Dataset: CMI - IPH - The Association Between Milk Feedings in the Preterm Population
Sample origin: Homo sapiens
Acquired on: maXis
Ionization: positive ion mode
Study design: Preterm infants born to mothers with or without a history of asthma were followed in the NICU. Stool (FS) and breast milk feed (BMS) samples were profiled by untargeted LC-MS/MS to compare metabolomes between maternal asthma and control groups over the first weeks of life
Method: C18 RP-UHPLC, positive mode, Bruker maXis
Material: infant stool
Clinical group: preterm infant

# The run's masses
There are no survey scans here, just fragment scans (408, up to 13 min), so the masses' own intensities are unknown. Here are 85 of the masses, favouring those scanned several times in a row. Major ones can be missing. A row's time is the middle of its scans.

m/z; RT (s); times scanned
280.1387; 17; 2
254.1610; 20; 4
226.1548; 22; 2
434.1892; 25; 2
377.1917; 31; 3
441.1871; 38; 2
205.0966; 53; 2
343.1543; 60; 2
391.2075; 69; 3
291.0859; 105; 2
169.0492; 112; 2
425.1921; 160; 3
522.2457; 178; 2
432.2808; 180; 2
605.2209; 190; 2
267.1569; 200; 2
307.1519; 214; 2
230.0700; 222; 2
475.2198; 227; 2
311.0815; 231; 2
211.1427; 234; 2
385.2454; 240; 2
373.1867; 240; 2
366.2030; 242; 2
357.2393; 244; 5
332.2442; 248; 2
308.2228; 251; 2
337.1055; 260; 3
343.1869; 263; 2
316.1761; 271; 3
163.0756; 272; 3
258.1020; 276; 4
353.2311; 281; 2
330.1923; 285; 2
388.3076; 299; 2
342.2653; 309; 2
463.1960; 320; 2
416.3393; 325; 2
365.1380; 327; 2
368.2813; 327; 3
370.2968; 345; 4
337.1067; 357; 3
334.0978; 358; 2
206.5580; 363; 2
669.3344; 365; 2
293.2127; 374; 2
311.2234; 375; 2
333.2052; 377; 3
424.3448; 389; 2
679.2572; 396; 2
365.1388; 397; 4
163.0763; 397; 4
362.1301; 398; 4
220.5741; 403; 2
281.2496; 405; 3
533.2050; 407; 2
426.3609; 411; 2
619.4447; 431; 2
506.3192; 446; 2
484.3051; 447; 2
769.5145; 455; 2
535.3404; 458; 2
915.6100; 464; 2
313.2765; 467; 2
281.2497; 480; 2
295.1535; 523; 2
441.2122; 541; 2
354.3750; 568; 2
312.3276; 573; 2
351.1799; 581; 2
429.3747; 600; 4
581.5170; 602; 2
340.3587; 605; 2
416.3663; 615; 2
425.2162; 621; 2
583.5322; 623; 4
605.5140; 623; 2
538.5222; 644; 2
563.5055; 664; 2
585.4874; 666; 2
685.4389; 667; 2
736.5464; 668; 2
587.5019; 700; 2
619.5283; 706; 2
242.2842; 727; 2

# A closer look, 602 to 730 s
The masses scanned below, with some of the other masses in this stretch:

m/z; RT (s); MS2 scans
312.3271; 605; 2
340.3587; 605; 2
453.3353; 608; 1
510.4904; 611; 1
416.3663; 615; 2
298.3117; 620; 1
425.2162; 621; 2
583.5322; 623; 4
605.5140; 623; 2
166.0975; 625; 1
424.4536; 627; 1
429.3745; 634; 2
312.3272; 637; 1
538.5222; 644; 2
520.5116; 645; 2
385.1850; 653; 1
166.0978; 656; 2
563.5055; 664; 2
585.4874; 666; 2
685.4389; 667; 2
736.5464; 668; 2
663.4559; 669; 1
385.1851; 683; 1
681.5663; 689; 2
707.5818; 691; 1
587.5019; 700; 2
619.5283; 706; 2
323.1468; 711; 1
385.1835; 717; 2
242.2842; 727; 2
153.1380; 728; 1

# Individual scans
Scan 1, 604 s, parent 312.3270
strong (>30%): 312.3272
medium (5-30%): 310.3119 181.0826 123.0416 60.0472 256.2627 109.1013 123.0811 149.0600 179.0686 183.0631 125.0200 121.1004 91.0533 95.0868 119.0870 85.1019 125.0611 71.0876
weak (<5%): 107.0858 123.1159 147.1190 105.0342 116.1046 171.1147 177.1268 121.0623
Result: Losses from the precursor: C4H8 to 256.2627. C20H42NO+; most likely C20H41NO as [M+H]+. No structure assigned.

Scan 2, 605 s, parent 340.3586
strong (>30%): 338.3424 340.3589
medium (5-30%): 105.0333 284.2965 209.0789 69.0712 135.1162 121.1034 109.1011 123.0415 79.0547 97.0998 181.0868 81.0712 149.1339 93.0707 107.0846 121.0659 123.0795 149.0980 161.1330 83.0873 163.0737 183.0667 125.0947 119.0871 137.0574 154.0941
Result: Losses from the precursor: C4H8 to 284.2965. Composition C22H46NO+; not identified further. A better scan would help confirm this.

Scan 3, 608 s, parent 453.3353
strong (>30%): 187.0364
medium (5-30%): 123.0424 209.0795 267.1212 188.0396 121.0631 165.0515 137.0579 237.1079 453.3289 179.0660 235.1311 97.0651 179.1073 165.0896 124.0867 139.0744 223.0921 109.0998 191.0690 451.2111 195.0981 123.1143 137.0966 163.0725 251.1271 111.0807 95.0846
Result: Best ion formula, uncertain: C30H45O3+. A better scan would help confirm this. Much of the strong signal is not assigned to this ion.

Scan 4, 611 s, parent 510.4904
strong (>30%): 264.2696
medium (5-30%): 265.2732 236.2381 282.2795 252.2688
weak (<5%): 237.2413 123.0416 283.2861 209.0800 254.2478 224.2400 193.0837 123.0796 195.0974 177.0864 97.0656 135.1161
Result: The fragments point to ceramide: Cer 18:1;O2/14:0, C32H63NO3, [M+H]+.

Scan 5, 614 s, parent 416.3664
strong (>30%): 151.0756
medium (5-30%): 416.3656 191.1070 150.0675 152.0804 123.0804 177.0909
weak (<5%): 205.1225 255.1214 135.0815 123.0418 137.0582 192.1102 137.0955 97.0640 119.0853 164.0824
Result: Ranked ion formulas (unconfirmed): C26H46N3O+ 0.16.

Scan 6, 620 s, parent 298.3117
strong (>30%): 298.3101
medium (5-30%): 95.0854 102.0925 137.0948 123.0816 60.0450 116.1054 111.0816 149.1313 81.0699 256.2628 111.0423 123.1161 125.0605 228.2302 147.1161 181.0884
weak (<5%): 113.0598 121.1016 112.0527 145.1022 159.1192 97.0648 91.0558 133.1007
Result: Losses from the precursor: C3H6 to 256.2628. Peaks explained: 102.0925 C5H12NO+, 95.0854 C7H11+. Best ion formula, uncertain: C19H40NO+.

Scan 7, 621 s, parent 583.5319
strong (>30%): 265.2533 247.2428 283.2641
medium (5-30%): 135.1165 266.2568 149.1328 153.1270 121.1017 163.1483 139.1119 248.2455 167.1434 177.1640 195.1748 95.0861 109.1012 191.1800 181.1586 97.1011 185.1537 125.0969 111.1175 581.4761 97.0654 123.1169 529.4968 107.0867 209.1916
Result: C36H71O5+; most likely C36H70O5 as [M+H]+. No structure assigned. (p = 0.91). Likely class: Fatty Acyls.
Chance of each structure for C36H70O5 [M+H]+: 12-(12-hydroxyoctadecanoyloxy)octadecanoic acid, CCCCCCC(O)CCCCCCCCCCC(=O)OC(CCCCCC)CCCCCCCCCCC(=O)O: 16% | 12-(7-hydroxyoctadecanoyloxy)octadecanoic acid, CCCCCCCCCCCC(O)CCCCCC(=O)OC(CCCCCC)CCCCCCCCCCC(=O)O: 5% | 8-hydroxyoctadecanoyl 8-hydroxyoctadecanoate, CCCCCCCCCCC(O)CCCCCCC(=O)OC(=O)CCCCCCC(O)CCCCCCCCCC: 3% | something else: 76%

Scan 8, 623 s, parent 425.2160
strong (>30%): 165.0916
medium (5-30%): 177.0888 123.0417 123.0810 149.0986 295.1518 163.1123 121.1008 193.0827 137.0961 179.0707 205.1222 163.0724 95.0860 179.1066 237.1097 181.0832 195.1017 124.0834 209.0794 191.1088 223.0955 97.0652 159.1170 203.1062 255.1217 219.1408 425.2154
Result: Best ion formula, uncertain: C20H34NaO8+. This spectrum alone may not be enough to confirm it. (p = 0.68)

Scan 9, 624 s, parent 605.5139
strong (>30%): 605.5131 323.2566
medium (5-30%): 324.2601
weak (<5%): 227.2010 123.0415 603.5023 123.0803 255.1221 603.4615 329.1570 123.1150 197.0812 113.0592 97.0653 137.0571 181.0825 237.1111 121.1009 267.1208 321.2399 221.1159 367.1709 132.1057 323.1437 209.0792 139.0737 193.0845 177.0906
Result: Comes out with scan 7, and together they fit one molecule, C36H70O5, as [M+H]+ there and [M+Na]+ here. The ion is then C36H70NaO5+.

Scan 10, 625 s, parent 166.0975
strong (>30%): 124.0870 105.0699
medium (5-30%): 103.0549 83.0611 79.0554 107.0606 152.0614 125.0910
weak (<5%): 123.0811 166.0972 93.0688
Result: Losses from the precursor: C2H2O to 124.0870. Best ion formula, uncertain: C8H12N3O+. (p = 0.63)

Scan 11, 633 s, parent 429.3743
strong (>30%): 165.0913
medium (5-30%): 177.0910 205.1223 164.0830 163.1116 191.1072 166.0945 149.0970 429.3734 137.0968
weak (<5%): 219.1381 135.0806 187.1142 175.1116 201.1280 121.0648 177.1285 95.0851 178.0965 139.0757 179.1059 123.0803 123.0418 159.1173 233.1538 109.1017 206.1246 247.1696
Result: Peaks explained: 205.1223 C13H17O2+, 177.0910 C11H13O2+, 165.0913 C10H13O2+. C29H49O2+; most likely C29H48O2 as [M+H]+. No structure assigned. (p = 0.73) Likely class: Prenol lipids.

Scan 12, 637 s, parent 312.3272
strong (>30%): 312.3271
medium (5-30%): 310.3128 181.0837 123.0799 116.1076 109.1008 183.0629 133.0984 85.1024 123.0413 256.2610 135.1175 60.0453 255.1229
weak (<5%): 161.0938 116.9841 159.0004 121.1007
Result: C20H42NO+; most likely C20H41NO as [M+H]+. No structure assigned.

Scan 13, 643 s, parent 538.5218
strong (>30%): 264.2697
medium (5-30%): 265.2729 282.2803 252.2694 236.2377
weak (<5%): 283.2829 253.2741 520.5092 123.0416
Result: [M+H]+ of Cer 18:1;O2/16:0, C34H67NO3 (rule-based lipid annotation).

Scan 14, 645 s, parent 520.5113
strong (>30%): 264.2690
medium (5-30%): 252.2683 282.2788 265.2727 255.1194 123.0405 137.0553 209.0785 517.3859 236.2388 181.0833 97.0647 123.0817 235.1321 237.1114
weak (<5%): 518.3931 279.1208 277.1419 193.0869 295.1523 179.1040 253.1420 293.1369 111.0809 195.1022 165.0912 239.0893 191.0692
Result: Elutes with scan 13, and the two masses fit one molecule, C34H67NO3, as [M+H]+ there and [M+H-H2O]+ here. Level 3: Cer 18:1;O2/16:0 | C34H67NO3 | [M+H-H2O]+.

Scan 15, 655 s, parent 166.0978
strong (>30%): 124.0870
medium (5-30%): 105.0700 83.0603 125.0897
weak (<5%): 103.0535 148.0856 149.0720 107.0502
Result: Best ion formula, uncertain: C8H12N3O+. (p = 0.63)

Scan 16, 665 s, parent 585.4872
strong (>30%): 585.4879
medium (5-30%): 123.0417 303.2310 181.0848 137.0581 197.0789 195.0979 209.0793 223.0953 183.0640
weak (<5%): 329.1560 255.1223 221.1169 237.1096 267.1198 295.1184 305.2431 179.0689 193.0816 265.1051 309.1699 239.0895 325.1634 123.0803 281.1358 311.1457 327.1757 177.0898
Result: C36H66NaO4+; most likely C36H66O4 as [M+Na]+. No structure assigned. This ion alone may not settle the call. (p = 0.92)

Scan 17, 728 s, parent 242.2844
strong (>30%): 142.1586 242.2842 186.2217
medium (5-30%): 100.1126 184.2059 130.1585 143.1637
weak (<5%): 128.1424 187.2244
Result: C16H36N, seen as [M]+; assigned to Tetrabutylammonium, CCCC[N+](CCCC)(CCCC)CCCC. (p = 0.97). Likely class: Organonitrogen compounds.
Chance of each structure for C16H36N [M]+: Tetrabutylammonium, CCCC[N+](CCCC)(CCCC)CCCC: 97% | something else: 3%

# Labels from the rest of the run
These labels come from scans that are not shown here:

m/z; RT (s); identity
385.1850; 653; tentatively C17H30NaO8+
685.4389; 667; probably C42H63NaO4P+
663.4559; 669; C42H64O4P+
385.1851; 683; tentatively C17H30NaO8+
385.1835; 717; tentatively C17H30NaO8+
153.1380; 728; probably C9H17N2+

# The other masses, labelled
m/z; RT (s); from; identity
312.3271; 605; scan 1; probably C20H41NO [M+H]+
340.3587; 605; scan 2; probably C22H46NO+
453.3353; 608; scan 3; tentatively C30H45O3+ (the spectrum may be mixed)
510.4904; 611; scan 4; Cer 18:1;O2/14:0, C32H63NO3 [M+H]+
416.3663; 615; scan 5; unknown
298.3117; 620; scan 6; tentatively C19H40NO+
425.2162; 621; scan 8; tentatively C20H34NaO8+
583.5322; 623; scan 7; probably C36H70O5 [M+H]+
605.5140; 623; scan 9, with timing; probably [M+Na]+ of the molecule that gives 583.5322 (C36H70O5)
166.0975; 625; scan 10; tentatively C8H12N3O+
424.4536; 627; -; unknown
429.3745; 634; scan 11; probably C29H48O2 [M+H]+
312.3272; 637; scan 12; probably C20H41NO [M+H]+
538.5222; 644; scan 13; Cer 18:1;O2/16:0, C34H67NO3 [M+H]+
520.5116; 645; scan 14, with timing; probably [M+H-H2O]+ of the molecule that gives 538.5222 (Cer 18:1;O2/16:0)
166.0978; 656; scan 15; tentatively C8H12N3O+
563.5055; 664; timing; probably [M+H]+ of the molecule that gives 585.4874 (C36H66O4)
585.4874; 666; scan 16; probably C36H66O4 [M+Na]+
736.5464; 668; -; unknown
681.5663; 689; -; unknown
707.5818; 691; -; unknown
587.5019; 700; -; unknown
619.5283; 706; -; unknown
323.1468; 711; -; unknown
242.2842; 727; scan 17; Tetrabutylammonium, C16H36N [M]+, usually a lab contaminant

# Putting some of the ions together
- At 623 s, 2 masses probably come from one molecule, C36H70O5: 583.5322 [M+H]+ and 605.5140 [M+Na]+.
- At 644 s, 2 masses probably come from one molecule, Cer 18:1;O2/16:0 (C34H67NO3): 538.5222 [M+H]+ and 520.5116 [M+H-H2O]+.
- At 666 s, 2 masses probably come from one molecule, C36H66O4: 585.4874 [M+Na]+ and 563.5055 [M+H]+.